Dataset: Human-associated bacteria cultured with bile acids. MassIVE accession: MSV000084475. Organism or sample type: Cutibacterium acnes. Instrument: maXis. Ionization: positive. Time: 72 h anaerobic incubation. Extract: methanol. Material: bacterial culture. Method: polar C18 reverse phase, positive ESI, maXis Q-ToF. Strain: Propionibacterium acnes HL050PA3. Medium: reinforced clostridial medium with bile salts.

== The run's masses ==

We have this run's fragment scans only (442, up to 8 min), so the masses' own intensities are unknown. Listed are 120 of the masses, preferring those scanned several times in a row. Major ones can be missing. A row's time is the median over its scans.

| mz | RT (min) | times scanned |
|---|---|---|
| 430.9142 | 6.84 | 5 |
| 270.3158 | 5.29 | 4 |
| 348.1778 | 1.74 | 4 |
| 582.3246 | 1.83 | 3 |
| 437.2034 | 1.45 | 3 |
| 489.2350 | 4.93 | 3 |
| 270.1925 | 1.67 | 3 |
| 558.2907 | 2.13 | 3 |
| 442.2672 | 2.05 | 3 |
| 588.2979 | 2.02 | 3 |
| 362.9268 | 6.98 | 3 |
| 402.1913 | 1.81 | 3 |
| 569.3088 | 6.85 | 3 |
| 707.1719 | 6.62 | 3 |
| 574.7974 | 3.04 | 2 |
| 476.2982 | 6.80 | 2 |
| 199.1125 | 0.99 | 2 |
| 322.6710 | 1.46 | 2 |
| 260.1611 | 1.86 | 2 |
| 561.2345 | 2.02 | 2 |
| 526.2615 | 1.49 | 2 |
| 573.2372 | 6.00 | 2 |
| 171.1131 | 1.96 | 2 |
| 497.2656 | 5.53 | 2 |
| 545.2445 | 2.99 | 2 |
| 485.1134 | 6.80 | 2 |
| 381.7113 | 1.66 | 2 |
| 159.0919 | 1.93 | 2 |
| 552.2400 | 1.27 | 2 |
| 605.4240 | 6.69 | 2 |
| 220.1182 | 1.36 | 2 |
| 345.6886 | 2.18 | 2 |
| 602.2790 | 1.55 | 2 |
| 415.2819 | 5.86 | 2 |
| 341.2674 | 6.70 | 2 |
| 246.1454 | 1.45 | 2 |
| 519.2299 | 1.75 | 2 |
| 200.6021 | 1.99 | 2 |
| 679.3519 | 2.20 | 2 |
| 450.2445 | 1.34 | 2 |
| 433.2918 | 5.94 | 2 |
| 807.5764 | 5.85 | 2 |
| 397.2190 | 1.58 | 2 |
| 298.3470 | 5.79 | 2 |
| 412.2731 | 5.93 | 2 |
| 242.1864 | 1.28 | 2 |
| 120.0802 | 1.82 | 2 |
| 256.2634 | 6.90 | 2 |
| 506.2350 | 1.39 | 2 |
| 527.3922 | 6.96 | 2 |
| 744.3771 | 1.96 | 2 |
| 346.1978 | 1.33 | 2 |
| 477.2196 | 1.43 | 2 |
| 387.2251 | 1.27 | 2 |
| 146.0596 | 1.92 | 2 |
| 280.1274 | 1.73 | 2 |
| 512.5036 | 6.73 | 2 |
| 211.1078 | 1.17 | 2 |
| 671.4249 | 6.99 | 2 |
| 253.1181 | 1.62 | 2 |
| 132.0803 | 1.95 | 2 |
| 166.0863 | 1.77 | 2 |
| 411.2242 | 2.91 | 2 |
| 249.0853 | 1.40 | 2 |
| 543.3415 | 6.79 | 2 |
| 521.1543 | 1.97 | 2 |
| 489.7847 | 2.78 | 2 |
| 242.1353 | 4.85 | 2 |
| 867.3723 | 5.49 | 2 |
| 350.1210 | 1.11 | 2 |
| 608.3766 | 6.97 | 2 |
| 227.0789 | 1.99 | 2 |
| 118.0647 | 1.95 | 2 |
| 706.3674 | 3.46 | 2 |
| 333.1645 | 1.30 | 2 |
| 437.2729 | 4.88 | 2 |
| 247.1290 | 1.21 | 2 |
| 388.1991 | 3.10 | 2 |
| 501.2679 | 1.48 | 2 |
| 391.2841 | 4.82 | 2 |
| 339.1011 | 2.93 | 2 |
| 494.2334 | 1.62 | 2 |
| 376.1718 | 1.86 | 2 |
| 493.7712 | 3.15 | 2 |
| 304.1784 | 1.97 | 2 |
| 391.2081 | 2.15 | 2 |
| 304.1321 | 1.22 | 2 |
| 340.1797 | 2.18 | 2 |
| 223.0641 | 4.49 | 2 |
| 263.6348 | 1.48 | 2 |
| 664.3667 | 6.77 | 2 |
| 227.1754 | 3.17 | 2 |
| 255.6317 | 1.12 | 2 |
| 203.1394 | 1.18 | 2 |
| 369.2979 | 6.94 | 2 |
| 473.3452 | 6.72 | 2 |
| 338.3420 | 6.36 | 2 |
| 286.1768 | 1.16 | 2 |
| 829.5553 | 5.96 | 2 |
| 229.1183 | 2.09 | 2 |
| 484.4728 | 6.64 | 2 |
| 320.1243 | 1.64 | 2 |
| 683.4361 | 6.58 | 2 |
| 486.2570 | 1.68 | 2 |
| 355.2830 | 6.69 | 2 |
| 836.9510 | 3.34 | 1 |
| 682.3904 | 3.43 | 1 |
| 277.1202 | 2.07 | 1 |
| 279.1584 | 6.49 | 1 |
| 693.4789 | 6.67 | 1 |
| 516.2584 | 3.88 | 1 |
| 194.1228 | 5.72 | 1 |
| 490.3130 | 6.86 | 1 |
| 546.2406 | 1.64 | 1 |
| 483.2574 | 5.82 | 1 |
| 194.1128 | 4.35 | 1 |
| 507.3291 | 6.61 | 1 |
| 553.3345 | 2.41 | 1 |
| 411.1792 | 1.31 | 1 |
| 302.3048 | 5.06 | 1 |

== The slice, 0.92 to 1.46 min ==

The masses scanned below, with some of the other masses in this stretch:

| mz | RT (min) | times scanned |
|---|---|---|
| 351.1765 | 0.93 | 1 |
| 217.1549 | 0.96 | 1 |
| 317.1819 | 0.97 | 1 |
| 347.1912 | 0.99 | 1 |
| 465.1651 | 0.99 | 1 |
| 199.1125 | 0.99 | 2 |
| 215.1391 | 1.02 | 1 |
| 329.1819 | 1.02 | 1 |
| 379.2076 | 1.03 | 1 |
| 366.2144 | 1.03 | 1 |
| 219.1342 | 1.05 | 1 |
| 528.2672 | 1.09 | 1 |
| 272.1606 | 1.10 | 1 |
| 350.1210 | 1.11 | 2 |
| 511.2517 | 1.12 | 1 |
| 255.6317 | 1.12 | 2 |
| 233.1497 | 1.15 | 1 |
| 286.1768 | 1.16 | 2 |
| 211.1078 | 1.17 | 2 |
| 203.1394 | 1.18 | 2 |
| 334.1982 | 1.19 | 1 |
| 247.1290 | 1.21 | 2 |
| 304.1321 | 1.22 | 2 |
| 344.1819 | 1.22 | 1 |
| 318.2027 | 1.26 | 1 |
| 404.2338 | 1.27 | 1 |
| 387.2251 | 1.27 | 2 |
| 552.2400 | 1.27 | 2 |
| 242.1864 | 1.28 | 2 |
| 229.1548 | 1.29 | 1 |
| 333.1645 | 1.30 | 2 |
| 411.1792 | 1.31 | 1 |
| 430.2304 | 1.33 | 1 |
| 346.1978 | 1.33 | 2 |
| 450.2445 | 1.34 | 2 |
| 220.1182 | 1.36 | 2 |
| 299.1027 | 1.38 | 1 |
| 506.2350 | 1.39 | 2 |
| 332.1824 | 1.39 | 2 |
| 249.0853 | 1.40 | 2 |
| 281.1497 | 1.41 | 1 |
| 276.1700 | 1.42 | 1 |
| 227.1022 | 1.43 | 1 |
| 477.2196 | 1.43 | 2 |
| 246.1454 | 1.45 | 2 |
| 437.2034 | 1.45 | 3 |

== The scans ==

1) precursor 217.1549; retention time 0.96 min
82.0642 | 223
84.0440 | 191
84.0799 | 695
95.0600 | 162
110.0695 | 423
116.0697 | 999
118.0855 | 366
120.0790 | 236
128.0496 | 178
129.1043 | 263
C10H21N2O3+; most likely C10H20N2O3 as [M+H]+. No structure assigned. Class: Carboxylic acids and derivatives. A better scan would help confirm this.
Ranked candidates for C10H20N2O3 [M+H]+:
0.12 Lys-C4:0, CCCC(=O)NC(CCCCN)C(=O)O
0.04 Ornithine-C5:0, CCCCC(=O)NC(CCCN)C(=O)O
0.84 not listed

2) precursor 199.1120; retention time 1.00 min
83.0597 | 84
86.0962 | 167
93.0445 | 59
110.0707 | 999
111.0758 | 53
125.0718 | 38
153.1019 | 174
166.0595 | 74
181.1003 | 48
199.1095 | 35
Not annotated.

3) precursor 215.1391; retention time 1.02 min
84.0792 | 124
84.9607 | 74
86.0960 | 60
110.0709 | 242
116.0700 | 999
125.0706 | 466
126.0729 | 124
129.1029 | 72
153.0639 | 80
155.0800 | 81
C10H19N2O3+; most likely C10H18N2O3 as [M+H]+. No structure assigned. A better scan would help confirm this.

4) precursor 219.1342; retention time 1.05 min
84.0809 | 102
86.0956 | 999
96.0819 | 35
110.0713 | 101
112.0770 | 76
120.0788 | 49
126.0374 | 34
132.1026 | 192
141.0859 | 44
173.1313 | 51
C9H19N2O4+; most likely C9H18N2O4 as [M+H]+. No structure assigned.
Ranked candidates for C9H18N2O4 [M+H]+:
0.14 Serylleucine, CC(C)CC(NC(=O)C(N)CO)C(=O)O
0.03 Leu-Ser, CC(C)CC(N)C(=O)NC(CO)C(=O)O
0.83 not listed

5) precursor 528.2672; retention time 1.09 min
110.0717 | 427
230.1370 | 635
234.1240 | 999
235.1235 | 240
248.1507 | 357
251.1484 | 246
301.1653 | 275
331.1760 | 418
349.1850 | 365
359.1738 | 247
Assigned ions: 251.1484 C11H23O6+, 235.1235 C16H15N2+, 234.1240 C12H16N3O2+, 110.0717 C5H8N3+. C23H38N5O9+; most likely C23H37N5O9 as [M+H]+. No structure assigned.
Ranked candidates for C23H37N5O9 [M+H]+:
0.17 CC(C)CC(NCC(=O)C(O)C(O)C(O)CO)C(=O)NC(Cc1cnc[nH]1)C(=O)N1CCCC1C(=O)O (in silico)
0.03 CCC(C)C(NCC(=O)C(O)C(O)C(O)CO)C(=O)NC(Cc1cnc[nH]1)C(=O)N1CCCC1C(=O)O (in silico)
0.80 not listed

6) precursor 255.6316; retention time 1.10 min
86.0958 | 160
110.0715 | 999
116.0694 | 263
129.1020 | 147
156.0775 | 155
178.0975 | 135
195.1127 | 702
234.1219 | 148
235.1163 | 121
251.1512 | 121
Unassigned.

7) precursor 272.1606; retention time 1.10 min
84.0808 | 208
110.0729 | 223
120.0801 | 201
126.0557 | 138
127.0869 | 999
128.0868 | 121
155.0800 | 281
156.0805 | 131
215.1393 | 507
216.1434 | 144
Fragment formulas: 215.1393 C10H19N2O3+, 127.0869 C6H11N2O+, 126.0557 C6H8NO2+, 120.0801 C8H10N+, 84.0808 C5H10N+. [M+H]+ of C12H21N3O4; a weak lead is Gly-Pro-Val, CC(C)C(NC(=O)C1CCCN1C(=O)CN)C(=O)O or something close to it.

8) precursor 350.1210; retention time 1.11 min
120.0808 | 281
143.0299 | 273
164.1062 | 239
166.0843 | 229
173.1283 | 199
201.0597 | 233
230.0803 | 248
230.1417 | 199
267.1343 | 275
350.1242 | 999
Low-mass fragments fit 120.0808 C8H10N+.

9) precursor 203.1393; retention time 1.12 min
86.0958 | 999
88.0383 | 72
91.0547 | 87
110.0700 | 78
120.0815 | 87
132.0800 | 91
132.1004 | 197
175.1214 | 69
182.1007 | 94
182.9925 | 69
C9H19N2O3+; most likely C9H18N2O3 as [M+H]+. No structure assigned. Class: Carboxylic acids and derivatives.
Ranked candidates for C9H18N2O3 [M+H]+:
0.04 H-Beta-Ala-Leu-OH, CC(C)CC(NC(=O)CCN)C(=O)O
0.03 Ala-Ile, CCC(C)C(NC(=O)C(C)N)C(=O)O
0.03 Ala-Leu, CC(C)CC(NC(=O)C(C)N)C(=O)O
0.90 not listed

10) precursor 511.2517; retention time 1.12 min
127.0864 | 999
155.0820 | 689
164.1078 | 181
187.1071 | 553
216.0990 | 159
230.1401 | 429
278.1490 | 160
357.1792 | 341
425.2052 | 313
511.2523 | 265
[M+H]+ of C22H34N6O8; a weak lead is CC(NC(=O)C1CCCN1C(=O)CNC(=O)C1CC(O)CN1C(=O)C1CCCN1C(=O)CN)C(=O)O or something close to it.

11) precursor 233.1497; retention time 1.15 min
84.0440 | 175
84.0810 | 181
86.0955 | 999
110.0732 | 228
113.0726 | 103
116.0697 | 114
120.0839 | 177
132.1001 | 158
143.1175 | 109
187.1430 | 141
Peaks explained: 86.0955 C5H12N+, 84.0810 C5H10N+, 84.0440 C4H6NO+. C10H21N2O4+; most likely C10H20N2O4 as [M+H]+. No structure assigned. Class: Carboxylic acids and derivatives.

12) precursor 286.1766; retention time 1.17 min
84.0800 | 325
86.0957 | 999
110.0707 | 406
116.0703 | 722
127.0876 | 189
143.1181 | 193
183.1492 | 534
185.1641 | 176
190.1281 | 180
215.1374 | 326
Assigned product ions: 183.1492 C10H19N2O+, 116.0703 C5H10NO2+, 110.0707 C5H8N3+, 86.0957 C5H12N+. C13H24N3O4+; most likely C13H23N3O4 as [M+H]+. No structure assigned.
Ranked candidates for C13H23N3O4 [M+H]+:
0.32 CC(C)CC(N)C(=O)NCC(=O)N1CCCC1C(=O)O
0.13 Ile-Gly-Pro, CCC(C)C(N)C(=O)NCC(=O)N1CCCC1C(=O)O
0.13 Gly-Leu-Pro, CC(C)CC(NC(=O)CN)C(=O)N1CCCC1C(=O)O
0.11 Gly-Ile-Pro, CCC(C)C(NC(=O)CN)C(=O)N1CCCC1C(=O)O
0.31 not listed

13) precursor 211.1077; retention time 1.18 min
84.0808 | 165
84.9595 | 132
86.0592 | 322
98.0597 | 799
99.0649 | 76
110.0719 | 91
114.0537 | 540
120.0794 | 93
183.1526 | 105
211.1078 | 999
The ion is C10H15N2O3+. A better scan would help confirm this.
Ranked candidates for C10H14N2O3 [M+H]+:
0.12 Cyclic-Pro-hyp, O=C1C2CC(O)CN2C(=O)C2CCCN12
0.88 not listed

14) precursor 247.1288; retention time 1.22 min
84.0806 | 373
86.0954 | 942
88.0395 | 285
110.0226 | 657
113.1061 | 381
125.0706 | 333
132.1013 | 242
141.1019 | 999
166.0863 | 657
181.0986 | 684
Fragments: 166.0863 C9H12NO2+, 141.1019 C7H13N2O+, 125.0706 C6H9N2O+, 84.0806 C5H10N+. [M+H]+ of C10H18N2O5; a weak lead is aspartylleucine, CC(C)CC(NC(=O)C(N)CC(=O)O)C(=O)O or something close to it.

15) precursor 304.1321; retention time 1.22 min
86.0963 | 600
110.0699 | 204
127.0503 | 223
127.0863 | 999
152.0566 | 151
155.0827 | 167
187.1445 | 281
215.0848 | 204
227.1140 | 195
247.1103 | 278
C12H22N3O4S+; most likely C12H21N3O4S as [M+H]+. No structure assigned. A better scan would help confirm this.
Ranked candidates for C12H21N3O4S [M+H]+:
0.12 Gly-Pro-Met, CSCCC(NC(=O)C1CCCN1C(=O)CN)C(=O)O
0.88 not listed

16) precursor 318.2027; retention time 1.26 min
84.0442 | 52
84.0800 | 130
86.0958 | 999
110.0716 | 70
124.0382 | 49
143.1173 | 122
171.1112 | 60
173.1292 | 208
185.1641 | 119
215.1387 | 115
Fragments: 173.1292 C8H17N2O2+, 86.0958 C5H12N+. C14H28N3O5+; most likely C14H27N3O5 as [M+H]+. No structure assigned.
Ranked candidates for C14H27N3O5 [M+H]+:
0.07 Val-Leu-Ser, CC(C)CC(NC(=O)C(N)C(C)C)C(=O)NC(CO)C(=O)O
0.04 Leu-Ser-Val, CC(C)CC(N)C(=O)NC(CO)C(=O)NC(C(=O)O)C(C)C
0.04 Ser-Leu-Val, CC(C)CC(NC(=O)C(N)CO)C(=O)NC(C(=O)O)C(C)C
0.03 Val-Ile-Ser, CCC(C)C(NC(=O)C(N)C(C)C)C(=O)NC(CO)C(=O)O
0.82 not listed

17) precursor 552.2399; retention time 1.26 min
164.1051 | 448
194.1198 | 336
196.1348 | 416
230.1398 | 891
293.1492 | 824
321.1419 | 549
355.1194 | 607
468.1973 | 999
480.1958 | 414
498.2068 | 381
C22H38N3O13+; most likely C22H37N3O13 as [M+H]+. No structure assigned. A better scan would help confirm this.

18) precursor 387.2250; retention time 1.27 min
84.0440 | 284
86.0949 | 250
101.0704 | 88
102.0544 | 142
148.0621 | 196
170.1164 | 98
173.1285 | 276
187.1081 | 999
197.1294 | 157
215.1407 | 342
Peaks explained: 197.1294 C10H17N2O2+, 187.1081 C8H15N2O3+, 173.1285 C8H17N2O2+, 102.0544 C4H8NO2+, 101.0704 C4H9N2O+, 84.0440 C4H6NO+. Tentative composition C17H31N4O6+.

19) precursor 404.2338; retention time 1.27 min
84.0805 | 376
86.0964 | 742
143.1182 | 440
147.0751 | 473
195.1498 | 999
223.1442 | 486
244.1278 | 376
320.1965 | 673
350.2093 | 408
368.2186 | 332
Low-mass fragments fit 143.1182 C7H15N2O+, 86.0964 C5H12N+, 84.0805 C5H10N+.

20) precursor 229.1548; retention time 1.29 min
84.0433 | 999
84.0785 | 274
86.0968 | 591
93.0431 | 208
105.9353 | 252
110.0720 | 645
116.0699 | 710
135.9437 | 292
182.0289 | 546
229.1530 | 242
Assigned product ions: 116.0699 C5H10NO2+, 86.0968 C5H12N+. Tentative composition C11H21N2O3+.

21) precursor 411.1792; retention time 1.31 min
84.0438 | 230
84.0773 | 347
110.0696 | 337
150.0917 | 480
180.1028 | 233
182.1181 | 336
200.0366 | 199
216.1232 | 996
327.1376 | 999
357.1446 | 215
C16H31N2O8S+; most likely C16H30N2O8S as [M+H]+. No structure assigned. A better scan would help confirm this.
Ranked candidates for C16H30N2O8S [M+H]+:
0.08 CSCCC(NC(=O)C(NCC(=O)C(O)C(O)C(O)CO)C(C)C)C(=O)O (in silico)
0.03 CSCCC(NC(=O)C(NCC1(O)OCC(O)C(O)C1O)C(C)C)C(=O)O (in silico)
0.89 not listed

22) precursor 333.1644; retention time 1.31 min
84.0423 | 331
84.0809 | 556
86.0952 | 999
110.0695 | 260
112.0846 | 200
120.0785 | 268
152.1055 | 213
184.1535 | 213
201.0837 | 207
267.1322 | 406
Low-mass fragments fit 84.0809 C5H10N+.

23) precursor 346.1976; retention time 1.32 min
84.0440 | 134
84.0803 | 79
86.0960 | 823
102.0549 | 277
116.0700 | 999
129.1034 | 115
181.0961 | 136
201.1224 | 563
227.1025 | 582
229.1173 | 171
C15H28N3O6+; most likely C15H27N3O6 as [M+H]+. No structure assigned.

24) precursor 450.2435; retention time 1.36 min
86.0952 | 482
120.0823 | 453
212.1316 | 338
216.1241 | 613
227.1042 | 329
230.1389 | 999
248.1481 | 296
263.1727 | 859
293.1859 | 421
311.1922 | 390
No confident match or formula.

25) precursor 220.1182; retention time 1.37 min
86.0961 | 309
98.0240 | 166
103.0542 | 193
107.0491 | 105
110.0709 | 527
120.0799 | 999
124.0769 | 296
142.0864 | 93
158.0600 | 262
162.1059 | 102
Tentative composition C9H18NO5+.

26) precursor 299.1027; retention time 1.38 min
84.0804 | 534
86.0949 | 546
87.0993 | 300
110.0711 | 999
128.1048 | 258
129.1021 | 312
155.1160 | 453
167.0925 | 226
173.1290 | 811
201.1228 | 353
Low-mass fragments fit 110.0711 C5H8N3+, 84.0804 C5H10N+.

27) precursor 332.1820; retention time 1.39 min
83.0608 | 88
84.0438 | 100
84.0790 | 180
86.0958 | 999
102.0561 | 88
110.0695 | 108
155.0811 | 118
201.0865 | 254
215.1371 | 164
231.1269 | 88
Tentative composition C14H26N3O6+.
Ranked candidates for C14H25N3O6 [M+H]+:
0.15 Ile-Glu-Ala, CCC(C)C(N)C(=O)NC(CCC(=O)O)C(=O)NC(C)C(=O)O
0.08 Ile-Ala-Glu, CCC(C)C(N)C(=O)NC(C)C(=O)NC(CCC(=O)O)C(=O)O
0.77 not listed

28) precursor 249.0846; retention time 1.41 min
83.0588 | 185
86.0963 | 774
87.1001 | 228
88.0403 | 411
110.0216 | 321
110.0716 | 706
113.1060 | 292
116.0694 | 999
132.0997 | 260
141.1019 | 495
C10H14N2NaO4+; most likely C10H14N2O4 as [M+Na]+. No structure assigned. A better scan would help confirm this.
Ranked candidates for C10H14N2O4 [M+Na]+:
0.28 Carbidopa, CC(Cc1ccc(O)c(O)c1)(NN)C(=O)O
0.08 Porphobilinogen, NCc1[nH]cc(CCC(=O)O)c1CC(=O)O
0.64 not listed

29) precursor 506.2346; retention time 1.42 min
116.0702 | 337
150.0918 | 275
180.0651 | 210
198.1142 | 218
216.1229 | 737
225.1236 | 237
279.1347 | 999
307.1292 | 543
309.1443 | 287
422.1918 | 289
C21H36N3O11+; most likely C21H35N3O11 as [M+H]+. No structure assigned.
Ranked candidates for C21H35N3O11 [M+H]+:
0.13 CC(C)C(NCC(=O)C(O)C(O)C(O)CO)C(=O)NC(CCC(=O)O)C(=O)N1CCCC1C(=O)O (in silico)
0.87 not listed

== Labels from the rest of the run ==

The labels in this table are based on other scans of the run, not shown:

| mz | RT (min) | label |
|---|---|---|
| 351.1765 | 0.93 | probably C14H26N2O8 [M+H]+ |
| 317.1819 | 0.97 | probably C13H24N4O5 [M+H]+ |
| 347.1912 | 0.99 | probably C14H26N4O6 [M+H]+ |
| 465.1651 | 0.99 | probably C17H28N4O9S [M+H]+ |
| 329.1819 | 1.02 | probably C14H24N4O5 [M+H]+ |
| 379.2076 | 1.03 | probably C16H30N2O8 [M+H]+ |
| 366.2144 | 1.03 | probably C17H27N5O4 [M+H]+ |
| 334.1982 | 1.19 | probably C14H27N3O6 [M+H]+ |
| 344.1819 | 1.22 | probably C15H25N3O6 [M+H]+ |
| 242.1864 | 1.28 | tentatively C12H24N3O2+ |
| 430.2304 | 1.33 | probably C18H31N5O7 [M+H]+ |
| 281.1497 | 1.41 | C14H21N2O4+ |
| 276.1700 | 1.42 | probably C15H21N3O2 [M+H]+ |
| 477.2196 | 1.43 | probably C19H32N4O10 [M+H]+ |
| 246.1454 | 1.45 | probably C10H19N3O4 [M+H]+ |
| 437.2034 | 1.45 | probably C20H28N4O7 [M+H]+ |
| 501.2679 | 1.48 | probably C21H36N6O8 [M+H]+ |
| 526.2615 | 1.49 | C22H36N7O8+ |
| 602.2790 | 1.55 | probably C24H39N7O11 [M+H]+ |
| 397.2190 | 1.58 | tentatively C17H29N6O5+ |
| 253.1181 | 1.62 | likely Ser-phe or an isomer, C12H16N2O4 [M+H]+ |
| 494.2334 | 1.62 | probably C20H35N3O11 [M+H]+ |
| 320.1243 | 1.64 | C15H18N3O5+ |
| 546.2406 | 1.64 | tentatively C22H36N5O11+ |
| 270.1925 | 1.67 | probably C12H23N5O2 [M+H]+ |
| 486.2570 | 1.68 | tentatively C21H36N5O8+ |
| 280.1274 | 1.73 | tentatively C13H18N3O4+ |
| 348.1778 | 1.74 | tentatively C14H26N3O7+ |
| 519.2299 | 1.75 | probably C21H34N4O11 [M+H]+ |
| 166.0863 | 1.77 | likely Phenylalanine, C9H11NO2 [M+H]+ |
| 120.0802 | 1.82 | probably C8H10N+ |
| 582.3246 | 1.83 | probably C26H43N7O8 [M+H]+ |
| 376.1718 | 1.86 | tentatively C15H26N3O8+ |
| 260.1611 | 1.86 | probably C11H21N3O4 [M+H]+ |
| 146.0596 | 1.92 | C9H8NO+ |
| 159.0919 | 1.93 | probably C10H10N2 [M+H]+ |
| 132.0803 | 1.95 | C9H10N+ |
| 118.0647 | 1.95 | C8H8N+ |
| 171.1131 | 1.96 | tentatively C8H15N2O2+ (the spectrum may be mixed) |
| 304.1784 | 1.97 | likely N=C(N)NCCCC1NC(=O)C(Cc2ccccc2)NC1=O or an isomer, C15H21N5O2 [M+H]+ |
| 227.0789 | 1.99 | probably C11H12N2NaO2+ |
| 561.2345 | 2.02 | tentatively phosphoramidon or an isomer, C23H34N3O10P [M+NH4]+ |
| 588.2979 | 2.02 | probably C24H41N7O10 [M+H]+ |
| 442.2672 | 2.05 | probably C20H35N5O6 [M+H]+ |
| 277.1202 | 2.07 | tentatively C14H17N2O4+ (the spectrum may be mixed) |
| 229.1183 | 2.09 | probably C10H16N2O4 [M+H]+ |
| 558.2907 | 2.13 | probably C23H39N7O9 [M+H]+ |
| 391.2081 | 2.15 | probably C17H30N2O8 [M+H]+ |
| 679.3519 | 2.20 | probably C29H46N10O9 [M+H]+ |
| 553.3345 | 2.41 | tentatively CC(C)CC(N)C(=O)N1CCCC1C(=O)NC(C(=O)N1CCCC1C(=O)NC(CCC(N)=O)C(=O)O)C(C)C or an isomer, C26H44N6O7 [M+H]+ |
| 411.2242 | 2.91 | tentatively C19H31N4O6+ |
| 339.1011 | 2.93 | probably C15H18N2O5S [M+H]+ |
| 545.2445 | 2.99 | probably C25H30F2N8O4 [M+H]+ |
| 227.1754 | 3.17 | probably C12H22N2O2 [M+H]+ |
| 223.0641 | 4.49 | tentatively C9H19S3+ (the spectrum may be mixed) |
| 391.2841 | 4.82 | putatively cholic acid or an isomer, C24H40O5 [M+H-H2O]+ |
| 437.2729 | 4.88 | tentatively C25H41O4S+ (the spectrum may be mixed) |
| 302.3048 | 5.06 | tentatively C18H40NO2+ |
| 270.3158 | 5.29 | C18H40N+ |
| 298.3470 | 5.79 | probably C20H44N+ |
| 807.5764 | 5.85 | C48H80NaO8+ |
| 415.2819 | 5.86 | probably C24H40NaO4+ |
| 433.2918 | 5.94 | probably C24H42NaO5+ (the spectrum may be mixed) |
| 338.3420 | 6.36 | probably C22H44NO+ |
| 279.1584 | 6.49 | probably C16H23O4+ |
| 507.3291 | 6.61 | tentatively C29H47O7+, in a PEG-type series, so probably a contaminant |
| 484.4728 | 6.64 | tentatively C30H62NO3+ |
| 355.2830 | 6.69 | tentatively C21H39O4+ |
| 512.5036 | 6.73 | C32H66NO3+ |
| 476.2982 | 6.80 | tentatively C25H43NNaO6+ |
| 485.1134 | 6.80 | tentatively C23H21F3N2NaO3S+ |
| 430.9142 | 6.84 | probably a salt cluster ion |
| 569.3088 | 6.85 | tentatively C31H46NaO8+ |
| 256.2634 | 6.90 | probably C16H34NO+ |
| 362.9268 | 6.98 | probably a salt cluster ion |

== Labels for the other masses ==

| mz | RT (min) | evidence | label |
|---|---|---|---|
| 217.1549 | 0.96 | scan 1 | probably C10H20N2O3 [M+H]+ |
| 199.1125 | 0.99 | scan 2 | unassigned |
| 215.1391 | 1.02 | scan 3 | probably C10H18N2O3 [M+H]+ |
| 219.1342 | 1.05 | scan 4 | probably C9H18N2O4 [M+H]+ |
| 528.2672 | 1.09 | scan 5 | probably C23H37N5O9 [M+H]+ |
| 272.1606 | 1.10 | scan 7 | tentatively Gly-Pro-Val or an isomer, C12H21N3O4 [M+H]+ |
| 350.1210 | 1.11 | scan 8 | unassigned |
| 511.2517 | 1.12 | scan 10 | tentatively CC(NC(=O)C1CCCN1C(=O)CNC(=O)C1CC(O)CN1C(=O)C1CCCN1C(=O)CN)C(=O)O or an isomer, C22H34N6O8 [M+H]+ |
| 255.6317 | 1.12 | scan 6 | unassigned |
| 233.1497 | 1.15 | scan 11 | probably C10H20N2O4 [M+H]+ |
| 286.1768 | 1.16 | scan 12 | probably C13H23N3O4 [M+H]+ |
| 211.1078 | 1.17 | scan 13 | probably C10H15N2O3+ |
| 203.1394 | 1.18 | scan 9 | probably C9H18N2O3 [M+H]+ |
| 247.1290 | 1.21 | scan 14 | tentatively aspartylleucine or an isomer, C10H18N2O5 [M+H]+ |
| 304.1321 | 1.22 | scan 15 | probably C12H21N3O4S [M+H]+ |
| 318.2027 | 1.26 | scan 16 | probably C14H27N3O5 [M+H]+ |
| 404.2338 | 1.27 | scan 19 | unassigned |
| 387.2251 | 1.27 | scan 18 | tentatively C17H31N4O6+ |
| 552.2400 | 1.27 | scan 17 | probably C22H37N3O13 [M+H]+ |
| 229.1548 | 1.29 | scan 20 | tentatively C11H21N2O3+ |
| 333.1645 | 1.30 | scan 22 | unassigned |
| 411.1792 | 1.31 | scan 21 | probably C16H30N2O8S [M+H]+ |
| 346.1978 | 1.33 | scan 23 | probably C15H27N3O6 [M+H]+ |
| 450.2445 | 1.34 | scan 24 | unassigned |
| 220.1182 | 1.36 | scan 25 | tentatively C9H18NO5+ |
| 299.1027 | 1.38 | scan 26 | unassigned |
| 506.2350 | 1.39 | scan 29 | probably C21H35N3O11 [M+H]+ |
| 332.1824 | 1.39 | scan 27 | tentatively C14H26N3O6+ |
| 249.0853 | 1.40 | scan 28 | probably C10H14N2O4 [M+Na]+ |
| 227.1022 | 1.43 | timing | probably [M+H]+ of the molecule that gives 249.0853 (C10H14N2O4) |
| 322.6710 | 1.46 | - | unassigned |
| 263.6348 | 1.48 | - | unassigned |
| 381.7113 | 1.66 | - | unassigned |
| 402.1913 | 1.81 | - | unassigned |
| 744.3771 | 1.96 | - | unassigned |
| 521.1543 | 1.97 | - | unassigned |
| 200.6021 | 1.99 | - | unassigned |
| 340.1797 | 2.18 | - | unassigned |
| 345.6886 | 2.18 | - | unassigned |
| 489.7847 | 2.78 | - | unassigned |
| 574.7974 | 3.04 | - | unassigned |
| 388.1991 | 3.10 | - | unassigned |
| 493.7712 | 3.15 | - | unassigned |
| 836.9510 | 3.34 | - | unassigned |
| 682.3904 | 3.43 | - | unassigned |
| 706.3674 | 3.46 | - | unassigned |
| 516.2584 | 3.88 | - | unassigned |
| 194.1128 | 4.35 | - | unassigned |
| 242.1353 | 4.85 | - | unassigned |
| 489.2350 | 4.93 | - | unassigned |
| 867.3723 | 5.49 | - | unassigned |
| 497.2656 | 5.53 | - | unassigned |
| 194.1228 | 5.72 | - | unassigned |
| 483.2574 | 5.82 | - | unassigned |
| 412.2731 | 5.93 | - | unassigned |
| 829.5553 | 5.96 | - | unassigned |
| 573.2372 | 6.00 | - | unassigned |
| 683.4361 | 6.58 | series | probably a PEG-type polymer or detergent, one of a series with steps of C2H4O |
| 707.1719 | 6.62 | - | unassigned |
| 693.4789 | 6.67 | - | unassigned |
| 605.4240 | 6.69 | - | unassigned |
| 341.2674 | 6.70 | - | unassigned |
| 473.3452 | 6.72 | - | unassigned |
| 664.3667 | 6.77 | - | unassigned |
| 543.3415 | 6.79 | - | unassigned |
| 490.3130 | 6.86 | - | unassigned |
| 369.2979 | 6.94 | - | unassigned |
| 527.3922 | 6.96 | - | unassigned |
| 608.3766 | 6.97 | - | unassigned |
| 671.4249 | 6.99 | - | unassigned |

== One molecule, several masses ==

- At 1.40 min, 2 masses probably come from one molecule, C10H14N2O4: 249.0853 [M+Na]+ and 227.1022 [M+H]+.